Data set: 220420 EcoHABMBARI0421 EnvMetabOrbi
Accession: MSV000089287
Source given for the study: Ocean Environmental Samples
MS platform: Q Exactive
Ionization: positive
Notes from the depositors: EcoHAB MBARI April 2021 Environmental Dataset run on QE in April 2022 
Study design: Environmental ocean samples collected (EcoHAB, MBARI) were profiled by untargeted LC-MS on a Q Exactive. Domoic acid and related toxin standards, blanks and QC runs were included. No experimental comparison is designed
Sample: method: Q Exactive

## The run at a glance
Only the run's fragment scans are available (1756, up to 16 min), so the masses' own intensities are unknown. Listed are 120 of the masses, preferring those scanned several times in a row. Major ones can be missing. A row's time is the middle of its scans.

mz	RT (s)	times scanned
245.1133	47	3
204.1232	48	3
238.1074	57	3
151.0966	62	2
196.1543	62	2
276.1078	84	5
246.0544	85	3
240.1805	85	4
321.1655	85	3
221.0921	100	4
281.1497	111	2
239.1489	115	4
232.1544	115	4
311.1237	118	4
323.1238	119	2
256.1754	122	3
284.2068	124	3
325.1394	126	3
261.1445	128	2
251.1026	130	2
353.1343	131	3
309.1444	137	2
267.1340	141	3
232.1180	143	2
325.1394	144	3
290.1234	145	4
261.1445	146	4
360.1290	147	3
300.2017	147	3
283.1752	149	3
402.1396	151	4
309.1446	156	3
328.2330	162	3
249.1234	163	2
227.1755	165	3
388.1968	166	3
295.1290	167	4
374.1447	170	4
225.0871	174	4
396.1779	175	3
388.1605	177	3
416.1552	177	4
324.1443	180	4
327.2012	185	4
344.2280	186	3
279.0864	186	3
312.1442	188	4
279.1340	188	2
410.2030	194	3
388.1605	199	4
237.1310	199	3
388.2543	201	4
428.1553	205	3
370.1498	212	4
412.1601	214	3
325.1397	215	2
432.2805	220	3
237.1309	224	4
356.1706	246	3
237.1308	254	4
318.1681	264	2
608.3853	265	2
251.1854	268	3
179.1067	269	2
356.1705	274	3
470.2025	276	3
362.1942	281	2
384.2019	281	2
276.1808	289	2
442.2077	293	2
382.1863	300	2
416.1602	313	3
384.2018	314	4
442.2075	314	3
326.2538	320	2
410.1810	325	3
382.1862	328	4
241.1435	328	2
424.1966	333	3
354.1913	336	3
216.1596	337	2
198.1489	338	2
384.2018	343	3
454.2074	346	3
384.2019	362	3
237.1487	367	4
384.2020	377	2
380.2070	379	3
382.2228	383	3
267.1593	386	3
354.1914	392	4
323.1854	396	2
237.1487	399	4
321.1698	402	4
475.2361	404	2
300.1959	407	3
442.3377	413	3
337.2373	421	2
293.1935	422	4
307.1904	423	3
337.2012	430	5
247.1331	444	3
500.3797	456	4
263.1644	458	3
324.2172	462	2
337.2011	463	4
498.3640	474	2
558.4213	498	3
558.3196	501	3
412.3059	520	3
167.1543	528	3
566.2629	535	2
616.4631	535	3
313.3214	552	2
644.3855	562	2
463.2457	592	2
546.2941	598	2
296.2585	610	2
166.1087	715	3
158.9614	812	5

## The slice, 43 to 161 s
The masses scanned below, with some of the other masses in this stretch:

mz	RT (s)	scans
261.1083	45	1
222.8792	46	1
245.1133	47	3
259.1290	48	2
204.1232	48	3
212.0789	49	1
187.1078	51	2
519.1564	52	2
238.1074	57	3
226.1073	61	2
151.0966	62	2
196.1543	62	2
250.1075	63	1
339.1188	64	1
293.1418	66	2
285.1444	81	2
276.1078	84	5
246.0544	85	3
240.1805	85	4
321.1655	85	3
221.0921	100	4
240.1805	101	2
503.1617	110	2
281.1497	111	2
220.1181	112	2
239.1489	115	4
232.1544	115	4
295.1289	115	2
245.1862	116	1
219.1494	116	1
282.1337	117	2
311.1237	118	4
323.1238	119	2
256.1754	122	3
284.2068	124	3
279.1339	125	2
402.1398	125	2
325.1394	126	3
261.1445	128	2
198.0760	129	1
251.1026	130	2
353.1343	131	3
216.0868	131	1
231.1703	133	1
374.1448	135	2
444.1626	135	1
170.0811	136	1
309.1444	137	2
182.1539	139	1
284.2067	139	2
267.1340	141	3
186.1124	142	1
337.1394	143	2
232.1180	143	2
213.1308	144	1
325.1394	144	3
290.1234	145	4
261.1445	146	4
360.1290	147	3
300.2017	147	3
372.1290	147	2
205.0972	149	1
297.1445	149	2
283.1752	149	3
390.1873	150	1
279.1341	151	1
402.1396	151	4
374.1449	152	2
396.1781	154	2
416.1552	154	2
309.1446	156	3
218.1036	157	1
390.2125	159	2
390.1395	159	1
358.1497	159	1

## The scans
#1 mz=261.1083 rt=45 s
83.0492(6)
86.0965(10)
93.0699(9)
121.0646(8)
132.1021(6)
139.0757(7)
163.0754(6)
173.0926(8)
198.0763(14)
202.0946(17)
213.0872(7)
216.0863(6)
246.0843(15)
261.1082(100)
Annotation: Best ion formula, uncertain: C10H17N2O6+.
Structure candidates for C10H16N2O6 [M+H]+, most likely first:
Oxypinnatanine, NC(CC(O)C(=O)NC1OCC=C1CO)C(=O)O: 0.14
something else: 0.86
Peaks:
83.0492: C5H7O+ (loss of C5H10N2O5)
86.0965: C5H12N+ (loss of C5H5NO6)
93.0699: C7H9+ (loss of C3H8N2O6)
121.0646: C8H9O+ (loss of C2H8N2O5)
132.1021: C6H14NO2+ (loss of C4H3NO4)
139.0757: C8H11O2+ (loss of C2H6N2O4)
173.0926: C7H13N2O3+ (loss of C3H4O3)
198.0763: C9H12NO4+ (loss of CH5NO2)
213.0872: C9H13N2O4+ (loss of CH4O2)
216.0863: C9H14NO5+ (loss of CH3NO)
246.0843: C9H14N2O6+•
261.1082: precursor

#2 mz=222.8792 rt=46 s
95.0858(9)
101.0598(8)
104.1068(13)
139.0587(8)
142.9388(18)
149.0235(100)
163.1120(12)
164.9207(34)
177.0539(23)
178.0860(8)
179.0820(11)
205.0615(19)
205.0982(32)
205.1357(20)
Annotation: No confident formula. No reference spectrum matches.

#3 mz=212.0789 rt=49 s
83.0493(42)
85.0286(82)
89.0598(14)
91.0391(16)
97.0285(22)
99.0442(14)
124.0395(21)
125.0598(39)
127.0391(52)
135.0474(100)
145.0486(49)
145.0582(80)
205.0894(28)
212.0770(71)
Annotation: Fragments with one fitting formula: 91.0391 C3H7O3+, 89.0598 C4H9O2+, 83.0493 C5H7O+. No confident formula. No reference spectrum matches.

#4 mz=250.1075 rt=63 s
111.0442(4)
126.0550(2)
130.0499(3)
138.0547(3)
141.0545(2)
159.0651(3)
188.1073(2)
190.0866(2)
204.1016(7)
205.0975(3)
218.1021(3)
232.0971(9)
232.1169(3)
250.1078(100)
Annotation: Composition C13H16NO4+; not identified further.
Peaks:
111.0442: C6H7O2+ (loss of C7H9NO2)
126.0550: C6H8NO2+ (loss of C7H8O2)
130.0499: C5H8NO3+ (loss of C8H8O)
138.0547: C7H8NO2+ (loss of C6H8O2)
141.0545: C7H9O3+ (loss of C6H7NO)
159.0651: C7H11O4+ (loss of C6H5N)
188.1073: C12H14NO+ (loss of CH2O3)
190.0866: C11H12NO2+ (loss of C2H4O2)
204.1016: C12H14NO2+ (loss of CH2O2)
232.0971: C13H14NO3+ (loss of H2O)
250.1078: precursor

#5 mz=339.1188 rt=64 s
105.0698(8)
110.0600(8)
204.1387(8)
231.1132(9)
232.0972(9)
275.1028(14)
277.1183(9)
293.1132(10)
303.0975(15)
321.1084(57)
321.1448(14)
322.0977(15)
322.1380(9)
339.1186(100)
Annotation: C15H19N2O7+; most likely C15H18N2O7 as [M+H]+. No structure assigned.
Peaks:
105.0698: C8H9+
110.0600: C6H8NO+
204.1387: C13H18NO+ (loss of C2HNO6)
231.1132: C13H15N2O2+ (loss of C2H4O5)
232.0972: C13H14NO3+ (loss of C2H5NO4)
275.1028: C14H15N2O4+ (loss of CH2O2 + H2O)
277.1183: C14H17N2O4+ (loss of CH2O3)
293.1132: C14H17N2O5+ (loss of CH2O2)
303.0975: C15H15N2O5+ (loss of 2 H2O)
321.1084: C15H17N2O6+ (loss of H2O)
339.1186: precursor

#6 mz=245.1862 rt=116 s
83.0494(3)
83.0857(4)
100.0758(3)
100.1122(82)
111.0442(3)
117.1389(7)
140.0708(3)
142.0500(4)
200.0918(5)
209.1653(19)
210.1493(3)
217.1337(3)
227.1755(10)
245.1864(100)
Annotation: C12H25N2O3+; most likely C12H24N2O3 as [M+H]+. No structure assigned.
Structure candidates for C12H24N2O3 [M+H]+, most likely first:
6-(6-aminohexylamino)-6-oxohexanoic acid, NCCCCCCNC(=O)CCCCC(=O)O (in silico): 0.22
something else: 0.78
Peaks:
83.0857: C6H11+ (loss of C6H14N2O3)
100.0758: C5H10NO+ (loss of C7H15NO2)
100.1122: C6H14N+ (loss of C6H11NO3)
111.0442: C6H7O2+
117.1389: C6H17N2+ (loss of C6H8O3)
209.1653: C12H21N2O+ (loss of 2 H2O)
227.1755: C12H23N2O2+ (loss of H2O)
245.1864: precursor

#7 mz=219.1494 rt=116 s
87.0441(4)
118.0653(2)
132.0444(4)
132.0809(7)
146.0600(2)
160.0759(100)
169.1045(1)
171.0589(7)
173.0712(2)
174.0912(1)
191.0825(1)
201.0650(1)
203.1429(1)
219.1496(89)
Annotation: Composition C13H19N2O+; not identified further.
Structure candidates, most likely first:
Cinobufotenine, C[N+](C)(C)CCc1c[nH]c2ccc(O)cc12 as [M]+: 0.18
N-despropyl ropinirole, CCCNCCc1cccc2c1CC(=O)N2 as [M+H]+: 0.03
something else: 0.79
Peaks:
132.0809: C9H10N+ (loss of C4H9NO)
160.0759: C10H10NO+ (loss of C3H9N)
219.1496: precursor

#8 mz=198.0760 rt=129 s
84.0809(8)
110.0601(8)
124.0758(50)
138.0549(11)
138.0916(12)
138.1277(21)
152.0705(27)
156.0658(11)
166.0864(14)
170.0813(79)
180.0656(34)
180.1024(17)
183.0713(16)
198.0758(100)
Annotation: Composition C9H12NO4+; not identified further.
Peaks:
84.0809: C5H10N+ (loss of C4H2O4)
110.0601: C6H8NO+ (loss of C3H4O3)
124.0758: C7H10NO+ (loss of C2H2O3)
138.0549: C7H8NO2+ (loss of C2H4O2)
152.0705: C8H10NO2+ (loss of CH2O2)
156.0658: C7H10NO3+ (loss of C2H2O)
170.0813: C8H12NO3+ (loss of CO)
180.0656: C9H10NO3+ (loss of H2O)
198.0758: precursor

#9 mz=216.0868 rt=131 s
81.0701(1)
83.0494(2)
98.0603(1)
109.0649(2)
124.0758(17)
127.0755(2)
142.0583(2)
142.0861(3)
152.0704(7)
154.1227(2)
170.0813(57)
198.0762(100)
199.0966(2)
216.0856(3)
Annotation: [M+H]+ of C9H13NO5; best candidate, uncertain: Succinyl-L-proline, O=C(O)CCC(=O)N1CCCC1C(=O)O.
Structure candidates for C9H13NO5 [M+H]+, most likely first:
Succinyl-L-proline, O=C(O)CCC(=O)N1CCCC1C(=O)O: 0.56
something else: 0.44
Peaks:
124.0758: C7H10NO+ (loss of C2H4O4)
152.0704: C8H10NO2+ (loss of CH2O2 + H2O)
170.0813: C8H12NO3+ (loss of CH2O2)
198.0762: C9H12NO4+ (loss of H2O)
216.0856: precursor

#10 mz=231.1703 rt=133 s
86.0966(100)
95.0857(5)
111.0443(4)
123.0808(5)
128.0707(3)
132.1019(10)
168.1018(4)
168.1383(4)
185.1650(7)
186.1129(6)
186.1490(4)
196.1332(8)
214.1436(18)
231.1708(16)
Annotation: C11H23N2O3+; most likely C11H22N2O3 as [M+H]+. No structure assigned.
Peaks:
86.0966: C5H12N+ (loss of C6H11NO3)
95.0857: C7H11+ (loss of C4H12N2O3)
111.0443: C6H7O2+
123.0808: C8H11O+
132.1019: C6H14NO2+ (loss of C5H9NO)
185.1650: C10H21N2O+ (loss of CH2O2)
186.1129: C9H16NO3+ (loss of C2H7N)
186.1490: C10H20NO2+ (loss of CH3NO)
196.1332: C11H18NO2+ (loss of H2O + NH3)
214.1436: C11H20NO3+ (loss of NH3)
231.1708: precursor

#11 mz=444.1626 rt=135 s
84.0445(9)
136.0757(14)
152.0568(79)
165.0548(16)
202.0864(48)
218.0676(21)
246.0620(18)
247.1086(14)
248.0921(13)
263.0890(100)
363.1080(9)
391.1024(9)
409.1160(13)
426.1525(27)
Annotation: C19H22N7O6+; most likely C19H21N7O6 as [M+H]+. No structure assigned.
Peaks:
84.0445: C4H6NO+
136.0757: C8H10NO+
152.0568: C5H6N5O+
165.0548: C9H9O3+
202.0864: C12H12NO2+
218.0676: C9H8N5O2+
246.0620: C10H8N5O3+ (loss of C9H14N2O3)
247.1086: C13H15N2O3+ (loss of C6H7N5O3)
248.0921: C13H14NO4+ (loss of C6H8N6O2)
263.0890: C10H11N6O3+ (loss of C9H11NO3)
426.1525: C19H20N7O5+ (loss of H2O)

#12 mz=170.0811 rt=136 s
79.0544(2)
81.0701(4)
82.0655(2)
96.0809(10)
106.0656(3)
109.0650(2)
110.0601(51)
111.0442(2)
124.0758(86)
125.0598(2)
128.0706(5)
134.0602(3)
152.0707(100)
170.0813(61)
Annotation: Composition C8H12NO3+; not identified further.
Peaks:
81.0701: C6H9+ (loss of C2H3NO3)
96.0809: C6H10N+ (loss of C2H2O3)
110.0601: C6H8NO+ (loss of C2H4O2)
124.0758: C7H10NO+ (loss of CH2O2)
128.0706: C6H10NO2+ (loss of C2H2O)
152.0707: C8H10NO2+ (loss of H2O)
170.0813: precursor

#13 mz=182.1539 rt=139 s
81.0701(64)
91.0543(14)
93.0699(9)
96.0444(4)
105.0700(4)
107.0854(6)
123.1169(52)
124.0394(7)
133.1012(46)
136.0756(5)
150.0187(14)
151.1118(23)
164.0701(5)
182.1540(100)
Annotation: Composition C11H20NO+; not identified further.
Peaks:
81.0701: C6H9+ (loss of C5H11NO)
91.0543: C7H7+
93.0699: C7H9+ (loss of C4H11NO)
96.0444: C5H6NO+ (loss of C6H14)
105.0700: C8H9+
107.0854: C8H11+ (loss of C3H9NO)
123.1169: C9H15+ (loss of C2H5NO)
133.1012: C10H13+
151.1118: C10H15O+ (loss of CH5N)
182.1540: precursor

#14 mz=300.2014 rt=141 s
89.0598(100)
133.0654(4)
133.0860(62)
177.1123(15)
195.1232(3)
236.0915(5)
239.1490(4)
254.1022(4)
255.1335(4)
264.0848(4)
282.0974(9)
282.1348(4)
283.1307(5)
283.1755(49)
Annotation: [M+NH4]+ of C12H26O7: Hexaethylene glycol, OCCOCCOCCOCCOCCOCCO.
Structure candidates for C12H26O7 [M+NH4]+, most likely first:
Hexaethylene glycol, OCCOCCOCCOCCOCCOCCO: 0.93
something else: 0.07
Peaks:
89.0598: C4H9O2+ (*CCOCCO)
133.0860: C6H13O3+ (*CCOCCOCCO)
239.1490: C10H23O6+ (*OCCOCCOCCOCCOCCO)
283.1755: C12H27O7+ (loss of NH3)

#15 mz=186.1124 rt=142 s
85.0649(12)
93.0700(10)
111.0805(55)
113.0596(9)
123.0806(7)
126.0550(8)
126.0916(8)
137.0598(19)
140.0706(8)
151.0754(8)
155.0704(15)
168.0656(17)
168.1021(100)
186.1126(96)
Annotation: Composition C9H16NO3+; not identified further.
Peaks:
85.0649: C5H9O+ (loss of C4H7NO2)
93.0700: C7H9+ (loss of C2H7NO3)
111.0805: C7H11O+ (loss of C2H5NO2)
113.0596: C6H9O2+ (loss of C3H7NO)
123.0806: C8H11O+ (loss of CH5NO2)
126.0550: C6H8NO2+ (loss of C3H8O)
126.0916: C7H12NO+ (loss of C2H4O2)
137.0598: C8H9O2+
140.0706: C7H10NO2+ (loss of C2H6O)
151.0754: C9H11O2+ (loss of H2O + NH3)
155.0704: C8H11O3+ (loss of CH5N)
168.1021: C9H14NO2+ (loss of H2O)
186.1126: precursor

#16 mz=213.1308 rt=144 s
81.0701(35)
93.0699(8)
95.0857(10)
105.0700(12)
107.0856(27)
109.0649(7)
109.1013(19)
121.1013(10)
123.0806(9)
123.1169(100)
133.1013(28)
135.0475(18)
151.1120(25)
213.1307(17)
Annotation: Composition C12H21OS+; not identified further.
Structure candidates, most likely first:
S-ethyl (2E)-3,7-dimethylocta-2,6-dienethioate, CCSC(=O)C=C(C)CCC=C(C)C as [M+H]+: 0.08
C[S+](C)C1C(=O)C2(C)CCC1C2(C)C as [M]+ (in silico): 0.03
something else: 0.89
Peaks:
81.0701: C6H9+ (loss of C6H12OS)
93.0699: C7H9+ (loss of C5H12OS)
95.0857: C7H11+ (loss of C5H10OS)
105.0700: C8H9+
107.0856: C8H11+ (loss of C4H10OS)
109.0649: C7H9O+ (loss of C5H12S)
109.1013: C8H13+ (loss of C4H8OS)
121.1013: C9H13+ (loss of C3H8OS)
123.0806: C8H11O+ (loss of C4H10S)
123.1169: C9H15+ (loss of C3H6OS)
133.1013: C10H13+
151.1120: C10H15O+ (loss of C2H6S)
213.1307: precursor

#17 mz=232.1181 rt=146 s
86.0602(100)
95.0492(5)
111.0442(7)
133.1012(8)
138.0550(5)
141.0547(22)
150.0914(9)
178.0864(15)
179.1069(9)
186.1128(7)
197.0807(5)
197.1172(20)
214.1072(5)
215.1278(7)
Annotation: C10H18NO5+; most likely C10H17NO5 as [M+H]+. No structure assigned.
Peaks:
86.0602: C4H8NO+ (loss of C6H10O4)
95.0492: C6H7O+ (loss of C4H11NO4)
111.0442: C6H7O2+ (loss of C4H11NO3)
138.0550: C7H8NO2+
141.0547: C7H9O3+ (loss of C3H9NO2)
150.0914: C9H12NO+
178.0864: C10H12NO2+ (loss of 3 H2O)
186.1128: C9H16NO3+ (loss of CH2O2)
197.0807: C10H13O4+ (loss of H2O + NH3)
214.1072: C10H16NO4+ (loss of H2O)

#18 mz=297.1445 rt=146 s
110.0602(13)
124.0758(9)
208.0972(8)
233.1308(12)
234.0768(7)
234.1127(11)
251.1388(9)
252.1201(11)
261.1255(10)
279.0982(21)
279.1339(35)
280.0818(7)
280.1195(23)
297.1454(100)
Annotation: Composition C14H21N2O5+; not identified further.
Peaks:
110.0602: C6H8NO+ (loss of C8H13NO4)
124.0758: C7H10NO+ (loss of C7H11NO4)
208.0972: C11H14NO3+ (loss of C3H7NO2)
234.0768: C12H12NO4+
234.1127: C13H16NO3+ (loss of CH5NO2)
251.1388: C13H19N2O3+ (loss of CH2O2)
279.1339: C14H19N2O4+ (loss of H2O)
297.1454: precursor

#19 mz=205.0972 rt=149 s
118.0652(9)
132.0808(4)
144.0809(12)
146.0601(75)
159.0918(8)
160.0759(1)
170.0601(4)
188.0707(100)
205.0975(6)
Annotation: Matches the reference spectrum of Tryptophan. Formula C11H12N2O2, ion [M+H]+, structure NC(Cc1c[nH]c2ccccc12)C(=O)O. The spectrum does not separate it from O=C(O)CNCc1c[nH]c2ccccc12.
Peaks:
118.0652: C8H8N+ (loss of C3H5NO2)
132.0808: C9H10N+ (loss of C2H3NO2)
144.0809: C10H10N+ (loss of CH3NO2)
146.0601: C9H8NO+ (loss of C2H5NO)
159.0918: C10H11N2+ (loss of CH2O2)
160.0759: C10H10NO+ (loss of CH3NO)
170.0601: C11H8NO+ (loss of H2O + NH3)
188.0707: C11H10NO2+ (loss of NH3)
205.0975: precursor

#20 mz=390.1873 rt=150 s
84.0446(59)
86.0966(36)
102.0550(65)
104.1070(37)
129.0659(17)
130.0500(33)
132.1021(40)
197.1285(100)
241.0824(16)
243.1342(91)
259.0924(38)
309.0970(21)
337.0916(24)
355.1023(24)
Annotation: C16H28N3O8+; most likely C16H27N3O8 as [M+H]+. No structure assigned.
Peaks:
84.0446: C4H6NO+
86.0966: C5H12N+
102.0550: C4H8NO2+
104.1070: C5H14NO+
129.0659: C5H9N2O2+
130.0500: C5H8NO3+
132.1021: C6H14NO2+
197.1285: C10H17N2O2+ (loss of C6H11NO6)
241.0824: C10H13N2O5+ (loss of C6H15NO3)
243.1342: C11H19N2O4+ (loss of C5H9NO4)
259.0924: C10H15N2O6+ (loss of C6H13NO2)

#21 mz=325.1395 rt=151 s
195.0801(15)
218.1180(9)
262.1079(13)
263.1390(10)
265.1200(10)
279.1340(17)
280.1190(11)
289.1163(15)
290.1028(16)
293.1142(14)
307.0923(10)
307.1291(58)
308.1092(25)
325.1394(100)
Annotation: Composition C15H21N2O6+; not identified further.
Peaks:
195.0801: C14H11O+
218.1180: C13H16NO2+ (loss of C2H5NO4)
262.1079: C14H16NO4+ (loss of CH5NO2)
263.1390: C14H19N2O3+ (loss of CH2O3)
279.1340: C14H19N2O4+ (loss of CH2O2)
280.1190: C14H18NO5+ (loss of CH3NO)
290.1028: C15H16NO5+ (loss of H2O + NH3)
293.1142: C14H17N2O5+ (loss of CH4O)
307.1291: C15H19N2O5+ (loss of H2O)
325.1394: precursor

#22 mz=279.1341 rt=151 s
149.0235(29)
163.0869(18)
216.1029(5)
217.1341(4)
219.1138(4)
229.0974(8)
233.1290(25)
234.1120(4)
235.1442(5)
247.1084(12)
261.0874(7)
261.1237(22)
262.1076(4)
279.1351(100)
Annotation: Composition C14H19N2O4+; not identified further.
Peaks:
149.0235: C8H5O3+ (loss of C6H14N2O)
163.0869: C9H11N2O+ (loss of C5H8O3)
216.1029: C13H14NO2+ (loss of CH5NO2)
217.1341: C13H17N2O+ (loss of CH2O3)
219.1138: C12H15N2O2+ (loss of C2H4O2)
229.0974: C13H13N2O2+
233.1290: C13H17N2O2+ (loss of CH2O2)
234.1120: C13H16NO3+ (loss of CH3NO)
235.1442: C13H19N2O2+ (loss of CO2)
247.1084: C13H15N2O3+ (loss of CH4O)
261.1237: C14H17N2O3+ (loss of H2O)
262.1076: C14H16NO4+ (loss of NH3)
279.1351: precursor

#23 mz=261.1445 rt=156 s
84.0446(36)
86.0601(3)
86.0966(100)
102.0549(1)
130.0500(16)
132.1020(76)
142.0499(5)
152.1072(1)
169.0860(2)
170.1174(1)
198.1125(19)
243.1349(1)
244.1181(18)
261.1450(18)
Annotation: Level 2: gamma-Glutamylleucine | C11H20N2O5 | [M+H]+ | CC(C)CC(NC(=O)CCC(N)C(=O)O)C(=O)O A positional isomer or stereoisomer could give the same spectrum.
Peaks:
84.0446: C4H6NO+ (loss of C7H15NO4)
86.0601: C4H8NO+ (loss of C7H13NO4)
86.0966: C5H12N+ (loss of C6H9NO5)
102.0549: C4H8NO2+ (loss of C7H13NO3)
130.0500: C5H8NO3+ (loss of C6H13NO2)
132.1020: C6H14NO2+ (loss of C5H7NO3)
142.0499: C6H8NO3+ (loss of C5H13NO2)
152.1072: C9H14NO+ (loss of C2H7NO4)
169.0860: C9H13O3+ (loss of C2H8N2O2)
170.1174: C9H16NO2+ (loss of C2H5NO3)
198.1125: C10H16NO3+ (loss of CH5NO2)
243.1349: C11H19N2O4+ (loss of H2O)
244.1181: C11H18NO5+ (loss of NH3)
261.1450: precursor

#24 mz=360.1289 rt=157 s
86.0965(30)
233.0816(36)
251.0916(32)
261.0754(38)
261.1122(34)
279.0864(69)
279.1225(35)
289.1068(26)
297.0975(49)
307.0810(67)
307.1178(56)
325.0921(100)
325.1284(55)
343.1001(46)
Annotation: Composition C15H22NO9+; not identified further.
Peaks:
233.0816: C13H13O4+
251.0916: C13H15O5+ (loss of C2H7NO4)
261.0754: C14H13O5+
279.0864: C14H15O6+
297.0975: C14H17O7+ (loss of CH5NO2)
307.0810: C15H15O7+ (loss of 2 H2O + NH3)
325.0921: C15H17O8+ (loss of H2O + NH3)

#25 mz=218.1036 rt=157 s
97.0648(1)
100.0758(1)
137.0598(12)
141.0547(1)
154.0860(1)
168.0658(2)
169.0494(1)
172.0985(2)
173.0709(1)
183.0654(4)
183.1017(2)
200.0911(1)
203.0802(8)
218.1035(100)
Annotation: Mass differences fit H2O + NH3 to 183.0654, CH2O2 to 172.0985. Fragments with one fitting formula: 154.0860 C8H12NO2+, 141.0547 C7H9O3+, 100.0758 C5H10NO+, 97.0648 C6H9O+. No confident formula. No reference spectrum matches.

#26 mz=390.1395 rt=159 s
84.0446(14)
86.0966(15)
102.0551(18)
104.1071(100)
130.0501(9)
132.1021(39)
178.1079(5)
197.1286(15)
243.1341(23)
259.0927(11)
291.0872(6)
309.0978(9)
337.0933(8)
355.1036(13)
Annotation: Composition C16H24NO10+; not identified further.
Peaks:
178.1079: C7H16NO4+
291.0872: C15H15O6+
309.0978: C15H17O7+
355.1036: C16H19O9+ (loss of H2O + NH3)

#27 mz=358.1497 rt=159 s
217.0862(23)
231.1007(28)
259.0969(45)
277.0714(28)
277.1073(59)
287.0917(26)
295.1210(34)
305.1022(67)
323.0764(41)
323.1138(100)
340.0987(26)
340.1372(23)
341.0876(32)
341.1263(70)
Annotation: C16H24NO8+; most likely C16H20O8 as [M+NH4]+. No structure assigned.
Peaks:
217.0862: C13H13O3+
259.0969: C15H15O4+
277.0714: C14H13O6+
277.1073: C15H17O5+
287.0917: C16H15O5+
305.1022: C16H17O6+ (loss of 2 H2O + NH3)
323.1138: C16H19O7+ (loss of H2O + NH3)

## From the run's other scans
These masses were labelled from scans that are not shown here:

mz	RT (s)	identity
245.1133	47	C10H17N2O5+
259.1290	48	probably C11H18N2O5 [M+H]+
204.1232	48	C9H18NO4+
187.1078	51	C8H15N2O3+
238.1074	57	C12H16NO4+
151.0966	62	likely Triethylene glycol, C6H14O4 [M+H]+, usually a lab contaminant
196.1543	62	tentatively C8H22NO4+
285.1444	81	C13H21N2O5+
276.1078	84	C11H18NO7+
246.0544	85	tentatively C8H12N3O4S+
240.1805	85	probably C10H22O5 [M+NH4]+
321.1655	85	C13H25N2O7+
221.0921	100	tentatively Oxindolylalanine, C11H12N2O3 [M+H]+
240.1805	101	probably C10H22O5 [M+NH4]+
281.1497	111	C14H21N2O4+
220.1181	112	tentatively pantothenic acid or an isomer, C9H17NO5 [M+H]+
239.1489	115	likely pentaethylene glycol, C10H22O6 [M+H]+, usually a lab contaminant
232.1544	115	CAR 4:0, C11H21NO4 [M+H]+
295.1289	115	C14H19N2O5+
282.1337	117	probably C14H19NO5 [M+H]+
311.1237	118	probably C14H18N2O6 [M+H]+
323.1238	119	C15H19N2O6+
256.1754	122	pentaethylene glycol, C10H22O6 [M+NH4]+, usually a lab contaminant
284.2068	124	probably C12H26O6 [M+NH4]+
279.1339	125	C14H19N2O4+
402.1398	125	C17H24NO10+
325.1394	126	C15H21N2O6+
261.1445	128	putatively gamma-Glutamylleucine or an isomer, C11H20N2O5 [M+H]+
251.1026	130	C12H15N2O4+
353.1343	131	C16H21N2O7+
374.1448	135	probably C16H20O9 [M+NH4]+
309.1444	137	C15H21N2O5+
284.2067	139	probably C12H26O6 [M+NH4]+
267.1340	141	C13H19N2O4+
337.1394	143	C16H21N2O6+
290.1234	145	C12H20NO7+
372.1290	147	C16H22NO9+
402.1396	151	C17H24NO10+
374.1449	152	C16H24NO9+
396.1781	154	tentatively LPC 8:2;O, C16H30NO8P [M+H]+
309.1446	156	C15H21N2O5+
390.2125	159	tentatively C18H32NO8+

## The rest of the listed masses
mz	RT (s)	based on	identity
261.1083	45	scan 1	tentatively C10H17N2O6+
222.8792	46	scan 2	unknown
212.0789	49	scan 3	unknown
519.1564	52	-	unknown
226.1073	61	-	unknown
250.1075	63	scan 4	C13H16NO4+
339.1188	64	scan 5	probably C15H18N2O7 [M+H]+
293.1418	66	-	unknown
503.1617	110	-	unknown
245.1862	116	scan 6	probably C12H24N2O3 [M+H]+
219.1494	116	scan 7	C13H19N2O+
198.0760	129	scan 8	C9H12NO4+
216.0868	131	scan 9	tentatively Succinyl-L-proline, C9H13NO5 [M+H]+
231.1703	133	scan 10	probably C11H22N2O3 [M+H]+
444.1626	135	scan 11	probably C19H21N7O6 [M+H]+
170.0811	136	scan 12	C8H12NO3+
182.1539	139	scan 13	C11H20NO+
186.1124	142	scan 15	C9H16NO3+
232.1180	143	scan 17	probably C10H17NO5 [M+H]+
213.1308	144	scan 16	C12H21OS+
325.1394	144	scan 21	C15H21N2O6+
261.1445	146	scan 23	putatively gamma-Glutamylleucine or an isomer, C11H20N2O5 [M+H]+
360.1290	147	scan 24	C15H22NO9+
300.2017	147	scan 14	Hexaethylene glycol, C12H26O7 [M+NH4]+, usually a lab contaminant
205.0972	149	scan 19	putatively Tryptophan or an isomer, C11H12N2O2 [M+H]+
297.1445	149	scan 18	C14H21N2O5+
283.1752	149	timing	probably [M+H]+ of the molecule that gives 300.2017 (Hexaethylene glycol), usually a lab contaminant
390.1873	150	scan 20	probably C16H27N3O8 [M+H]+
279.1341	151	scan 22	C14H19N2O4+
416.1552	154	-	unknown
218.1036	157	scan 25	unknown
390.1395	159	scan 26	C16H24NO10+
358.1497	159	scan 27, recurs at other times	probably C16H20O8 [M+NH4]+ (perhaps background, or a peak's tail)

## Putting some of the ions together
- At 147 s, 2 masses probably come from one molecule, Hexaethylene glycol (C12H26O7), usually a lab contaminant: 300.2017 [M+NH4]+ and 283.1752 [M+H]+.